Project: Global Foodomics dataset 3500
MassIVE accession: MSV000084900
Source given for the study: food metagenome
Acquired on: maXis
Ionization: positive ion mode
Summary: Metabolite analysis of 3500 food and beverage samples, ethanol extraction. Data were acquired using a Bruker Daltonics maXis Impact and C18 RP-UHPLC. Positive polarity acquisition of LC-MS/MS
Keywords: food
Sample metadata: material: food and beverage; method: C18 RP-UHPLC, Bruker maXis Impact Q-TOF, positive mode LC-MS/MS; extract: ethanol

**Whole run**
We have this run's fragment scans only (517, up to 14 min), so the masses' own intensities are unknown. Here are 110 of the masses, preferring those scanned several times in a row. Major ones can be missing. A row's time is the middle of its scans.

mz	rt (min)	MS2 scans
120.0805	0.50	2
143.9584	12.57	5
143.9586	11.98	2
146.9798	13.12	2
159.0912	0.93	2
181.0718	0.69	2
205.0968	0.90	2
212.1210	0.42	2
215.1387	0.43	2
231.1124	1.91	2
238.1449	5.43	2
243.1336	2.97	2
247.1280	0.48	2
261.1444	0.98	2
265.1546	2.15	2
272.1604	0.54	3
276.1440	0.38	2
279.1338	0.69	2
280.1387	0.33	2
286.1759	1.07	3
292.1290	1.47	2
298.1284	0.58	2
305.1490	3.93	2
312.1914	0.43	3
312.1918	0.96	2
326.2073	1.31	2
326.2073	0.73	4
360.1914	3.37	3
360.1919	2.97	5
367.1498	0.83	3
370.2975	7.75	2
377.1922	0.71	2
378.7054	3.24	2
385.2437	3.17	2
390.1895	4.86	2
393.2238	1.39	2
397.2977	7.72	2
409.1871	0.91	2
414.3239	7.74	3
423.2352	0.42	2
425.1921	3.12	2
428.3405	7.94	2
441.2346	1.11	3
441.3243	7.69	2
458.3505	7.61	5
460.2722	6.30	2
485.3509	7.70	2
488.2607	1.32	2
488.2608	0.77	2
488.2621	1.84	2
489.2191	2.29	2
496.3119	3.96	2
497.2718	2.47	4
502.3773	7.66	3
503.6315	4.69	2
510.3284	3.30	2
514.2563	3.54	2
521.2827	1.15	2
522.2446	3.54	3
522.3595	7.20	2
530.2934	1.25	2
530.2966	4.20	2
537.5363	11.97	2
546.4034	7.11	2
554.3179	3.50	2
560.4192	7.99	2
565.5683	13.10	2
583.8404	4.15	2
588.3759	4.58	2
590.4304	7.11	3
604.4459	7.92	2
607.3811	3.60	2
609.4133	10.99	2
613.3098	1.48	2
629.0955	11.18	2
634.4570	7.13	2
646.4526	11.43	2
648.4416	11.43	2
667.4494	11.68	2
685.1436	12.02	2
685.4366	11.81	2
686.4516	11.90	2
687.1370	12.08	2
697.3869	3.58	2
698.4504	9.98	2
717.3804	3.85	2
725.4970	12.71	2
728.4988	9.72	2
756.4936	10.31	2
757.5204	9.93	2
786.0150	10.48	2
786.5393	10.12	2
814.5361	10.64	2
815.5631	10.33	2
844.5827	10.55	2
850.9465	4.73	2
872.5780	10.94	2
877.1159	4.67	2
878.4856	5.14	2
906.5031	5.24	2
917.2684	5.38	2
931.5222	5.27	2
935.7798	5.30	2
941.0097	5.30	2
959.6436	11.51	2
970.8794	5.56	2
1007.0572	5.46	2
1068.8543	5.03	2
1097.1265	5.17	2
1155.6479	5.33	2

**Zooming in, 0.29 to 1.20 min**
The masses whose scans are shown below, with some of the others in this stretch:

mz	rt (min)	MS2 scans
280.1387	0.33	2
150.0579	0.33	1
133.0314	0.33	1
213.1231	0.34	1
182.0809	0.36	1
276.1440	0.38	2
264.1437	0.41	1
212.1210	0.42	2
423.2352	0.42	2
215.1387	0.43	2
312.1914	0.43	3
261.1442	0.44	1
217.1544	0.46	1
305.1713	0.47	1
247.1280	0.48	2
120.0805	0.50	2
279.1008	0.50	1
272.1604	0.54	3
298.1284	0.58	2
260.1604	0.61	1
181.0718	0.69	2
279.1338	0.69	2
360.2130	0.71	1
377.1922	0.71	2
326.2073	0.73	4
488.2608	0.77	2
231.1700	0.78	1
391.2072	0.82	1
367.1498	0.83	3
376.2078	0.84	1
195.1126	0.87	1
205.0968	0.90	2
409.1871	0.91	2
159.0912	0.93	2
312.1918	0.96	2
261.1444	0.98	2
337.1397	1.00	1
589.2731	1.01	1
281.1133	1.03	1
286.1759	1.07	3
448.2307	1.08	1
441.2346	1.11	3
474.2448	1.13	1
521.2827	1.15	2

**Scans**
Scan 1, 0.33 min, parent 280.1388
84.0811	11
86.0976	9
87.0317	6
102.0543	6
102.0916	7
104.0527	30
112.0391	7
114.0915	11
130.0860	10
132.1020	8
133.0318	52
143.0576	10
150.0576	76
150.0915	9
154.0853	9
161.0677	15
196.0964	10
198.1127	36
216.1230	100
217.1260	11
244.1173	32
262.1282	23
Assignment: Best ion formula, uncertain: C11H22NO7+. (p = 0.50).
Chance of each structure for C11H21NO7 [M+H]+:
CC(C)C(NCC(=O)C(O)C(O)C(O)CO)C(=O)O (0.06)
N-(1-Deoxy-1-fructosyl)valine, CC(C)C(NCC1(O)OC(CO)C(O)C1O)C(=O)O (0.05)
N-(1-deoxy-fructopyranos-1-yl)-valine betaine, CC(C)C(NCC1(O)OCC(O)C(O)C1O)C(=O)O (0.03)
other (0.86)
Peak assignments:
m/z 262.1282 C11H20NO6+ (loss of H2O)
m/z 244.1173 C11H18NO5+ (loss of 2 H2O)
m/z 216.1230 C10H18NO4+ (loss of CH2O2 + H2O)
m/z 198.1127 C10H16NO3+
m/z 196.0964 C10H14NO3+
m/z 154.0853 C8H12NO2+
m/z 150.0915 C9H12NO+
m/z 132.1020 C6H14NO2+
m/z 130.0860 C6H12NO2+
m/z 114.0915 C6H12NO+
m/z 112.0391 C5H6NO2+
m/z 102.0916 C5H12NO+
m/z 102.0543 C4H8NO2+
m/z 86.0976 C5H12N+
m/z 84.0811 C5H10N+

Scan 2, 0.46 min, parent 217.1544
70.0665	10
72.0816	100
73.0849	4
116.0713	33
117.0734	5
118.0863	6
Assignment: C10H21N2O3+; most likely C10H20N2O3 as [M+H]+. No structure assigned. (p = 0.97). Class: Carboxylic acids and derivatives.
Chance of each structure for C10H20N2O3 [M+H]+:
Valylvaline, CC(C)C(N)C(=O)NC(C(=O)O)C(C)C (0.16)
other (0.84)
Peak assignments:
m/z 118.0863 C5H12NO2+ (loss of C5H9NO)
m/z 116.0713 C5H10NO2+
m/z 72.0816 C4H10N+

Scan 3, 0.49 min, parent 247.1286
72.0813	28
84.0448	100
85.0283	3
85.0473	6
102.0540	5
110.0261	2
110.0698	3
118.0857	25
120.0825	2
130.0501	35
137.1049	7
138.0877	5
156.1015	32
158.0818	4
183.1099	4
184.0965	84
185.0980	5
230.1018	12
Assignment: Tentatively gamma-glutamylvaline, CC(C)C(NC(=O)CCC(N)C(=O)O)C(=O)O (C10H18N2O5, [M+H]+). (p = 0.56). Class: Carboxylic acids and derivatives.
Chance of each structure for C10H18N2O5 [M+H]+:
gamma-glutamylvaline, CC(C)C(NC(=O)CCC(N)C(=O)O)C(=O)O (0.56)
2-amino-5-[[(1S)-1-carboxybutyl]amino]-5-oxopentanoic acid, CCCC(NC(=O)CCC(N)C(=O)O)C(=O)O (0.04)
H-glu-val-oh, CC(C)C(NC(=O)C(N)CCC(=O)O)C(=O)O (0.03)
other (0.37)
Peak assignments:
m/z 230.1018 C10H16NO5+ (loss of NH3)
m/z 184.0965 C9H14NO3+ (loss of CH5NO2)
m/z 158.0818 C7H12NO3+ (loss of C3H7NO2)
m/z 156.1015 C8H14NO2+ (loss of C2H5NO3)
m/z 130.0501 C5H8NO3+
m/z 118.0857 C5H12NO2+
m/z 102.0540 C4H8NO2+
m/z 84.0448 C4H6NO+
m/z 72.0813 C4H10N+

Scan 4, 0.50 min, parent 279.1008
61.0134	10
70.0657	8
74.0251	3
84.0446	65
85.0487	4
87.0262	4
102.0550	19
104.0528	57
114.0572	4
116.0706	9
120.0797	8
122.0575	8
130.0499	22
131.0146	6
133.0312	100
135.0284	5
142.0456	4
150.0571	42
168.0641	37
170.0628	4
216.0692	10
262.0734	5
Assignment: C10H18N2O5S, [M+H]+: gamma-Glutamylmethionine or an isomer (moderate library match). C(CC(N)C(=O)O)C(=O)NC(CCSC)C(=O)O. Compound class: Carboxylic acids and derivatives.
Peak assignments:
m/z 262.0734 C10H16NO5S+ (loss of NH3)
m/z 216.0692 C9H14NO3S+ (loss of CH5NO2)
m/z 170.0628 C8H12NOS+
m/z 168.0641 C8H10NO3+
m/z 150.0571 C5H12NO2S+
m/z 133.0312 C5H9O2S+
m/z 131.0146 C5H7O2S+
m/z 130.0499 C5H8NO3+
m/z 104.0528 C4H10NS+
m/z 102.0550 C4H8NO2+
m/z 87.0262 C4H7S+
m/z 84.0446 C4H6NO+

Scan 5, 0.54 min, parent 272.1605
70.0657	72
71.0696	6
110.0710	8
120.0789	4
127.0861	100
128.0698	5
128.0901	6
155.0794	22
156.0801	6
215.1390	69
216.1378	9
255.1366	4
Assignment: [M+H]+ of C12H21N3O4; a weak lead is Gly-Pro-Val, CC(C)C(NC(=O)C1CCCN1C(=O)CN)C(=O)O or something close to it. (p = 0.66). Class: Polypeptides.
Peak assignments:
m/z 215.1390 C10H19N2O3+ (loss of C2H3NO)
m/z 128.0698 C6H10NO2+
m/z 127.0861 C6H11N2O+
m/z 110.0710 C5H8N3+
m/z 70.0657 C4H8N+

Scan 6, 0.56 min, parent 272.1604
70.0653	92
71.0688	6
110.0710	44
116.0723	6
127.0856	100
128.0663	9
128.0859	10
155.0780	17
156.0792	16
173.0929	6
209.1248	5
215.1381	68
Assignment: [M+H]+ of C12H21N3O4; a weak lead is Gly-Pro-Val, CC(C)C(NC(=O)C1CCCN1C(=O)CN)C(=O)O or something close to it. (p = 0.65). Class: Polypeptides.
Peak assignments:
m/z 215.1381 C10H19N2O3+ (loss of C2H3NO)
m/z 173.0929 C7H13N2O3+ (loss of C5H9NO)
m/z 156.0792 C11H10N+
m/z 127.0856 C6H11N2O+
m/z 110.0710 C5H8N3+
m/z 70.0653 C4H8N+

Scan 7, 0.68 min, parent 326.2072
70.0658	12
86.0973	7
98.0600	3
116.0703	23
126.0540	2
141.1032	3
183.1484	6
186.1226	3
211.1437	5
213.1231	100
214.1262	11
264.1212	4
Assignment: [M+H]+ of C16H27N3O4; a weak lead is Ile-Pro-Pro, CCC(C)C(N)C(=O)N1CCCC1C(=O)N1CCCC1C(=O)O or something close to it. (p = 0.52). Class: Polypeptides.
Chance of each structure for C16H27N3O4 [M+H]+:
Ile-Pro-Pro, CCC(C)C(N)C(=O)N1CCCC1C(=O)N1CCCC1C(=O)O (0.38)
Leu-Pro-Pro, CC(C)CC(N)C(=O)N1CCCC1C(=O)N1CCCC1C(=O)O (0.30)
other (0.32)
Peak assignments:
m/z 213.1231 C10H17N2O3+
m/z 211.1437 C11H19N2O2+
m/z 183.1484 C10H19N2O+
m/z 116.0703 C5H10NO2+
m/z 86.0973 C5H12N+
m/z 70.0658 C4H8N+

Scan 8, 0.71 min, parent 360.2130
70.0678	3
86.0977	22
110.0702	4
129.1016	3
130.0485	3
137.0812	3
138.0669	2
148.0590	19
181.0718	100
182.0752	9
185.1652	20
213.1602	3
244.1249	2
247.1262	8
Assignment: C16H30N3O6+; most likely C16H29N3O6 as [M+H]+. No structure assigned. (p = 0.97).
Chance of each structure for C16H29N3O6 [M+H]+:
Val-Leu-Glu, CC(C)CC(NC(=O)C(N)C(C)C)C(=O)NC(CCC(=O)O)C(=O)O (0.15)
Leu-Val-Glu, CC(C)CC(N)C(=O)NC(C(=O)NC(CCC(=O)O)C(=O)O)C(C)C (0.07)
Val-Ile-Glu, CCC(C)C(NC(=O)C(N)C(C)C)C(=O)NC(CCC(=O)O)C(=O)O (0.04)
other (0.74)
Peak assignments:
m/z 185.1652 C10H21N2O+
m/z 181.0718 C6H13O6+
m/z 148.0590 C5H10NO4+
m/z 86.0977 C5H12N+

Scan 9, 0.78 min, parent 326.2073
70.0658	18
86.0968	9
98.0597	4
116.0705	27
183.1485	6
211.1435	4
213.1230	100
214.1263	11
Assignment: [M+H]+ of C16H27N3O4; a weak lead is Ile-Pro-Pro, CCC(C)C(N)C(=O)N1CCCC1C(=O)N1CCCC1C(=O)O or something close to it. (p = 0.52). Class: Polypeptides.
Chance of each structure for C16H27N3O4 [M+H]+:
Ile-Pro-Pro, CCC(C)C(N)C(=O)N1CCCC1C(=O)N1CCCC1C(=O)O (0.34)
Leu-Pro-Pro, CC(C)CC(N)C(=O)N1CCCC1C(=O)N1CCCC1C(=O)O (0.30)
other (0.36)
Peak assignments:
m/z 213.1230 C10H17N2O3+
m/z 183.1485 C10H19N2O+
m/z 116.0705 C5H10NO2+
m/z 86.0968 C5H12N+
m/z 70.0658 C4H8N+

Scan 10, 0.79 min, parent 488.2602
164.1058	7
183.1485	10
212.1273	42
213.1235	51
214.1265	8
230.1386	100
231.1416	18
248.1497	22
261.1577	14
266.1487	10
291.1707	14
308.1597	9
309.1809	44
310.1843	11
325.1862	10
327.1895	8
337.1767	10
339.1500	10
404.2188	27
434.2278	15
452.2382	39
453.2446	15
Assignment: C22H38N3O9+; most likely C22H37N3O9 as [M+H]+. No structure assigned. (p = 0.93).
Chance of each structure for C22H37N3O9 [M+H]+:
CC(C)CC(NCC(=O)C(O)C(O)C(O)CO)C(=O)N1CCCC1C(=O)N1CCCC1C(=O)O (in silico) (0.10)
CCC(C)C(NCC(=O)C(O)C(O)C(O)CO)C(=O)N1CCCC1C(=O)N1CCCC1C(=O)O (in silico) (0.06)
other (0.84)
Peak assignments:
m/z 452.2382 C22H34N3O7+ (loss of 2 H2O)
m/z 434.2278 C22H32N3O6+ (loss of 3 H2O)
m/z 404.2188 C21H30N3O5+
m/z 337.1767 C17H25N2O5+
m/z 327.1895 C16H27N2O5+
m/z 325.1862 C14H29O8+
m/z 309.1809 C16H25N2O4+
m/z 308.1597 C15H22N3O4+
m/z 291.1707 C16H23N2O3+
m/z 266.1487 C13H20N3O3+
m/z 261.1577 C15H21N2O2+
m/z 248.1497 C11H22NO5+
m/z 230.1386 C11H20NO4+
m/z 213.1235 C10H17N2O3+
m/z 212.1273 C11H18NO3+
m/z 183.1485 C10H19N2O+
m/z 164.1058 C10H14NO+

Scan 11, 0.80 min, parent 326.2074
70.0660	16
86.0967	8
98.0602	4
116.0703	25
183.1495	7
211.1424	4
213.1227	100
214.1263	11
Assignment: [M+H]+ of C16H27N3O4; a weak lead is Ile-Pro-Pro, CCC(C)C(N)C(=O)N1CCCC1C(=O)N1CCCC1C(=O)O or something close to it. (p = 0.52). Class: Polypeptides.
Chance of each structure for C16H27N3O4 [M+H]+:
Ile-Pro-Pro, CCC(C)C(N)C(=O)N1CCCC1C(=O)N1CCCC1C(=O)O (0.34)
Leu-Pro-Pro, CC(C)CC(N)C(=O)N1CCCC1C(=O)N1CCCC1C(=O)O (0.30)
other (0.36)
Peak assignments:
m/z 213.1227 C10H17N2O3+
m/z 183.1495 C10H19N2O+
m/z 116.0703 C5H10NO2+
m/z 86.0967 C5H12N+
m/z 70.0660 C4H8N+

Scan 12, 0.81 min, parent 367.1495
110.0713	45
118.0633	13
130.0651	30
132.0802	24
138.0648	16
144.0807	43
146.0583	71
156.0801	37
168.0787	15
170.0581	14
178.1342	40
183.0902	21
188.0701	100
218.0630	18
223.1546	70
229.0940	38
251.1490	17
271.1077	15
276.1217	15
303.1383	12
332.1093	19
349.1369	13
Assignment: [M+H]+ of C17H22N2O7; a weak lead is 1-beta-D-Glucopyranosyl-L-tryptophan, NC(Cc1cn(C2OC(CO)C(O)C(O)C2O)c2ccccc12)C(=O)O or something close to it. (p = 0.69).
Chance of each structure for C17H22N2O7 [M+H]+:
1-beta-D-Glucopyranosyl-L-tryptophan, NC(Cc1cn(C2OC(CO)C(O)C(O)C2O)c2ccccc12)C(=O)O (0.16)
Tryptophan 2-C-mannoside, NC(Cc1c(C2OC(CO)C(O)C(O)C2O)[nH]c2ccccc12)C(=O)O (0.05)
other (0.79)
Peak assignments:
m/z 349.1369 C17H21N2O6+ (loss of H2O)
m/z 276.1217 C15H18NO4+ (loss of C2H5NO3)
m/z 271.1077 C15H15N2O3+
m/z 188.0701 C11H10NO2+
m/z 183.0902 C12H11N2+
m/z 156.0801 C11H10N+
m/z 144.0807 C10H10N+
m/z 132.0802 C9H10N+
m/z 130.0651 C9H8N+

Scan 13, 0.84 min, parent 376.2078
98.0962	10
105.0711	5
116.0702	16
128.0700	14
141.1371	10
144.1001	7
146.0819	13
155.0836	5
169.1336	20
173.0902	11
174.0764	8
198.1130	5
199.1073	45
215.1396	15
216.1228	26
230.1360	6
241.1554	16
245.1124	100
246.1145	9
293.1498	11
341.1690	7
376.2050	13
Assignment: Best ion formula, uncertain: C16H30N3O7+. This ion alone may not settle the call. (p = 0.65).
Peak assignments:
m/z 376.2050 precursor
m/z 341.1690 C16H25N2O6+ (loss of H2O + NH3)
m/z 293.1498 C15H21N2O4+
m/z 245.1124 C10H17N2O5+
m/z 241.1554 C12H21N2O3+
m/z 216.1228 C10H18NO4+
m/z 215.1396 C10H19N2O3+
m/z 199.1073 C9H15N2O3+
m/z 198.1130 C10H16NO3+
m/z 174.0764 C7H12NO4+
m/z 169.1336 C9H17N2O+
m/z 146.0819 C6H12NO3+
m/z 141.1371 C8H17N2+
m/z 128.0700 C6H10NO2+
m/z 116.0702 C5H10NO2+
m/z 105.0711 C8H9+
m/z 98.0962 C6H12N+

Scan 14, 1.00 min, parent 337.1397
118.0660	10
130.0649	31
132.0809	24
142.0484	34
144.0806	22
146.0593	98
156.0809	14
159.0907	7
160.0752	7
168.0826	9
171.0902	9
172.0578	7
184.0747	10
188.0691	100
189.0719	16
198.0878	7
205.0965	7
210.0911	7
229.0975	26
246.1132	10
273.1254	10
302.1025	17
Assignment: C16H21N2O6+; most likely C16H20N2O6 as [M+H]+. No structure assigned. (p = 0.97).
Chance of each structure for C16H20N2O6 [M+H]+:
NC(Cc1cn(C2OCC(O)C(O)C2O)c2ccccc12)C(=O)O (0.11)
NC(Cc1cn(C2OC(CO)C(O)C2O)c2ccccc12)C(=O)O (in silico) (0.09)
O=C(O)C1Cc2c([nH]c3ccccc23)C(C(O)C(O)C(O)CO)N1 (0.08)
NC(Cc1c(C2OCC(O)C(O)C2O)[nH]c2ccccc12)C(=O)O (0.07)
other (0.65)
Peak assignments:
m/z 302.1025 C16H16NO5+ (loss of H2O + NH3)
m/z 273.1254 C15H17N2O3+ (loss of CH2O2 + H2O)
m/z 246.1132 C14H16NO3+ (loss of C2H5NO3)
m/z 229.0975 C13H13N2O2+
m/z 210.0911 C14H12NO+
m/z 205.0965 C11H13N2O2+
m/z 188.0691 C11H10NO2+
m/z 184.0747 C12H10NO+
m/z 171.0902 C11H11N2+
m/z 160.0752 C10H10NO+
m/z 159.0907 C10H11N2+
m/z 156.0809 C11H10N+
m/z 146.0593 C9H8NO+
m/z 144.0806 C10H10N+
m/z 142.0484 C6H8NO3+
m/z 132.0809 C9H10N+
m/z 130.0649 C9H8N+
m/z 118.0660 C8H8N+

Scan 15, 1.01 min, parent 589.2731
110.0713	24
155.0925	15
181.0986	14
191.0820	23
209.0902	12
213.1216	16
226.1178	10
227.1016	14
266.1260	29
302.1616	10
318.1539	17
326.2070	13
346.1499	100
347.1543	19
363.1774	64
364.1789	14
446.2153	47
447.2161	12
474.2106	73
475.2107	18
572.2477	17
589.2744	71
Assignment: C26H37N8O8+; most likely C26H36N8O8 as [M+H]+. No structure assigned. (p = 0.81).
Chance of each structure for C26H36N8O8 [M+H]+:
NC(=O)CCC(NC(=O)C(Cc1cnc[nH]1)NC(=O)C1CCCN1C(=O)C1CCC(=O)N1)C(=O)N1CCCC1C(=O)O (in silico) (0.14)
other (0.86)
Peak assignments:
m/z 589.2744 precursor
m/z 572.2477 C26H34N7O8+ (loss of NH3)
m/z 226.1178 C10H16N3O3+
m/z 191.0820 C10H11N2O2+
m/z 155.0925 C6H11N4O+
m/z 110.0713 C5H8N3+

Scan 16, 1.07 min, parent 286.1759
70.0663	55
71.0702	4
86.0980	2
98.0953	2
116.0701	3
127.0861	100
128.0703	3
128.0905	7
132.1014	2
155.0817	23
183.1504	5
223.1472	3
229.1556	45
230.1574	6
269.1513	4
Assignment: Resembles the [M+H]+ spectrum of diprotin A (CCC(C)C(N)C(=O)N1CCCC1C(=O)NC(C(=O)O)C(C)CC, m/z 342.2387); the precursor differs by -C4H8. So [M+H]+ of C13H23N3O4. Treat the relationship as a lead only.
Peak assignments:
m/z 229.1556 C11H21N2O3+ (loss of C2H3NO)
m/z 183.1504 C10H19N2O+
m/z 155.0817 C7H11N2O2+
m/z 132.1014 C6H14NO2+
m/z 127.0861 C6H11N2O+
m/z 116.0701 C5H10NO2+
m/z 70.0663 C4H8N+

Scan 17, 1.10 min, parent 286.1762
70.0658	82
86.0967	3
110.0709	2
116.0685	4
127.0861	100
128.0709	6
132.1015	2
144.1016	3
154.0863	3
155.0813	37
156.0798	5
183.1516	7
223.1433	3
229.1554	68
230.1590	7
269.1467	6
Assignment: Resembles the [M+H]+ spectrum of diprotin A (CCC(C)C(N)C(=O)N1CCCC1C(=O)NC(C(=O)O)C(C)CC, m/z 342.2387); the precursor differs by -C4H8. Formula C13H23N3O4, [M+H]+. The link is tentative.
Peak assignments:
m/z 229.1554 C11H21N2O3+ (loss of C2H3NO)
m/z 155.0813 C7H11N2O2+
m/z 132.1015 C6H14NO2+
m/z 127.0861 C6H11N2O+
m/z 86.0967 C5H12N+
m/z 70.0658 C4H8N+

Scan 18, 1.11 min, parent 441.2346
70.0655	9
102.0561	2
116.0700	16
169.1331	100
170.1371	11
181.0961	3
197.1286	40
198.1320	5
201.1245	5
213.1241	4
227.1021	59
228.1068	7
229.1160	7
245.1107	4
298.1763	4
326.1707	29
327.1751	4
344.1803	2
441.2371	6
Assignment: C20H33N4O7+; most likely C20H32N4O7 as [M+H]+. No structure assigned. (p = 0.99). Class: Polypeptides.
Chance of each structure for C20H32N4O7 [M+H]+:
CC(C)C(NC(=O)C1CCCN1)C(=O)NC(CCC(=O)O)C(=O)N1CCCC1C(=O)O (in silico) (0.22)
other (0.78)
Peak assignments:
m/z 441.2371 precursor
m/z 326.1707 C15H24N3O5+
m/z 227.1021 C10H15N2O4+
m/z 201.1245 C9H17N2O3+
m/z 197.1286 C10H17N2O2+
m/z 169.1331 C9H17N2O+
m/z 116.0700 C5H10NO2+
m/z 70.0655 C4H8N+

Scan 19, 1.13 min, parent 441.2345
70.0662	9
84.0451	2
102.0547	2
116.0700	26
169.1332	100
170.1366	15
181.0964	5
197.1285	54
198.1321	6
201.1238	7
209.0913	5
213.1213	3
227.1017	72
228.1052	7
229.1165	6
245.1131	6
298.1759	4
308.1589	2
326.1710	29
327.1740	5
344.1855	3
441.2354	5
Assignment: C20H33N4O7+; most likely C20H32N4O7 as [M+H]+. No structure assigned. (p = 0.99). Class: Polypeptides.
Chance of each structure for C20H32N4O7 [M+H]+:
CC(C)C(NC(=O)C1CCCN1)C(=O)NC(CCC(=O)O)C(=O)N1CCCC1C(=O)O (in silico) (0.22)
other (0.78)
Peak assignments:
m/z 441.2354 precursor
m/z 326.1710 C15H24N3O5+
m/z 245.1131 C10H17N2O5+
m/z 229.1165 C10H17N2O4+
m/z 227.1017 C10H15N2O4+
m/z 209.0913 C10H13N2O3+
m/z 201.1238 C9H17N2O3+
m/z 197.1285 C10H17N2O2+
m/z 181.0964 C9H13N2O2+
m/z 169.1332 C9H17N2O+
m/z 116.0700 C5H10NO2+
m/z 70.0662 C4H8N+

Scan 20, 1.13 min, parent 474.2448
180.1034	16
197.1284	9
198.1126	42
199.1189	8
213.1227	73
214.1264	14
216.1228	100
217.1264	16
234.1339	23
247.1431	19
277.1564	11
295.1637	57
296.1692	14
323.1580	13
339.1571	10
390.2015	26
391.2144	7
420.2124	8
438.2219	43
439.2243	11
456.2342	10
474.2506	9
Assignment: C21H36N3O9+; most likely C21H35N3O9 as [M+H]+. No structure assigned. (p = 0.95).
Chance of each structure for C21H35N3O9 [M+H]+:
CC(C)C(NCC(=O)C(O)C(O)C(O)CO)C(=O)N1CCCC1C(=O)N1CCCC1C(=O)O (in silico) (0.21)
other (0.79)
Peak assignments:
m/z 456.2342 C21H34N3O8+ (loss of H2O)
m/z 438.2219 C21H32N3O7+ (loss of 2 H2O)
m/z 420.2124 C21H30N3O6+ (loss of 3 H2O)
m/z 390.2015 C20H28N3O5+
m/z 323.1580 C16H23N2O5+
m/z 295.1637 C15H23N2O4+
m/z 247.1431 C14H19N2O2+
m/z 234.1339 C10H20NO5+
m/z 216.1228 C10H18NO4+
m/z 213.1227 C10H17N2O3+
m/z 198.1126 C10H16NO3+
m/z 197.1284 C10H17N2O2+

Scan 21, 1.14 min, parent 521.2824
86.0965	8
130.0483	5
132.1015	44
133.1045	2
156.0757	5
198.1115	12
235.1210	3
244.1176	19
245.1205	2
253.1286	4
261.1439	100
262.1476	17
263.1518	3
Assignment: Composition C22H41N4O10+; not identified further. (p = 0.99). Class: Carboxylic acids and derivatives.
Peak assignments:
m/z 261.1439 C11H21N2O5+
m/z 244.1176 C11H18NO5+
m/z 198.1115 C10H16NO3+
m/z 156.0757 C6H10N3O2+
m/z 132.1015 C6H14NO2+
m/z 86.0965 C5H12N+

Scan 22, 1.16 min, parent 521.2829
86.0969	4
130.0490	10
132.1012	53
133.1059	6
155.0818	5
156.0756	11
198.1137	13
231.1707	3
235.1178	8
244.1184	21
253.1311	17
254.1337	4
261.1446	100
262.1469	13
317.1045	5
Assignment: Composition C22H41N4O10+; not identified further. (p = 0.99). Class: Carboxylic acids and derivatives.
Peak assignments:
m/z 261.1446 C11H21N2O5+
m/z 244.1184 C11H18NO5+
m/z 198.1137 C10H16NO3+
m/z 156.0756 C6H10N3O2+
m/z 155.0818 C7H11N2O2+
m/z 132.1012 C6H14NO2+
m/z 130.0490 C5H8NO3+

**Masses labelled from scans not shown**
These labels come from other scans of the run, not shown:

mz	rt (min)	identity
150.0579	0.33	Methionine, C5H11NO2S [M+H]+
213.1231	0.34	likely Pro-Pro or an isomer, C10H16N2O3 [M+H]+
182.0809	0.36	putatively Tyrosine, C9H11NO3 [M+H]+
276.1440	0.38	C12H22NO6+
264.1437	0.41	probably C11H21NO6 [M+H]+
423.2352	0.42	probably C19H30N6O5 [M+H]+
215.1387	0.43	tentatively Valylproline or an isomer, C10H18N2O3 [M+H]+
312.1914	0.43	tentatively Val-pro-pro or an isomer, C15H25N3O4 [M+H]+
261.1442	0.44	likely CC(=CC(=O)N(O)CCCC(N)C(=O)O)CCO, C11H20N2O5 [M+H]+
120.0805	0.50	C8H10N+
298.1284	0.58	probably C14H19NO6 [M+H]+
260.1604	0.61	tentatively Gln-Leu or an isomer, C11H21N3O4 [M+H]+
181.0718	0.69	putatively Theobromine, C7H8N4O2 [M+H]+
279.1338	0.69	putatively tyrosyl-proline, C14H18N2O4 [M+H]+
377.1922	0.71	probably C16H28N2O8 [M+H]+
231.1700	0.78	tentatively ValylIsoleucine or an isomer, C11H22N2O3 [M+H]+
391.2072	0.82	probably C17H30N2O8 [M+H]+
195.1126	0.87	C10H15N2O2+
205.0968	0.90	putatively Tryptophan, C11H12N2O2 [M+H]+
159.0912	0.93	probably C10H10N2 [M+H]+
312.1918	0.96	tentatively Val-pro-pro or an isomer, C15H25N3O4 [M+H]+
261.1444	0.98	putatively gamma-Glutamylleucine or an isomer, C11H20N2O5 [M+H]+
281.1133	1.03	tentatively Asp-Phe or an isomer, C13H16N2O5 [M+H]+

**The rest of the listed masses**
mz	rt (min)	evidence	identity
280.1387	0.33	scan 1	tentatively C11H22NO7+
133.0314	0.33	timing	probably [M+H-NH3]+ of the molecule that gives 150.0579 (Methionine)
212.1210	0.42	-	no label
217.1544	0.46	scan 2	probably C10H20N2O3 [M+H]+
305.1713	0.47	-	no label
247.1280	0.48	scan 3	tentatively gamma-glutamylvaline, C10H18N2O5 [M+H]+
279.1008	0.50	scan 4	tentatively gamma-Glutamylmethionine or an isomer, C10H18N2O5S [M+H]+
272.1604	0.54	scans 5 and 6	tentatively Gly-Pro-Val or an isomer, C12H21N3O4 [M+H]+
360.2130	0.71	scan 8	probably C16H29N3O6 [M+H]+
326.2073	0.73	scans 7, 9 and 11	tentatively Ile-Pro-Pro or an isomer, C16H27N3O4 [M+H]+
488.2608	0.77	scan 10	probably C22H37N3O9 [M+H]+
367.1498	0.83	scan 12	tentatively 1-beta-D-Glucopyranosyl-L-tryptophan or an isomer, C17H22N2O7 [M+H]+
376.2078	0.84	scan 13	tentatively C16H30N3O7+
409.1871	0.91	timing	probably [2M+H]+ of the molecule that gives 205.0968 (putatively Tryptophan)
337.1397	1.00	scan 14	probably C16H20N2O6 [M+H]+
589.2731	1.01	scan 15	probably C26H36N8O8 [M+H]+
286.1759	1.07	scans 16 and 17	probably C13H23N3O4 [M+H]+
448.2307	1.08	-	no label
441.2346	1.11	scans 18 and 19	probably C20H32N4O7 [M+H]+
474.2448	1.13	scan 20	probably C21H35N3O9 [M+H]+
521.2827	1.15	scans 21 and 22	C22H41N4O10+

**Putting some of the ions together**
- At 0.33 min, 2 masses probably come from one molecule, Methionine (C5H11NO2S): 150.0579 [M+H]+ and 133.0314 [M+H-NH3]+.
- At 0.90 min, 2 masses probably come from one molecule, putatively Tryptophan (C11H12N2O2): 205.0968 [M+H]+ and 409.1871 [2M+H]+.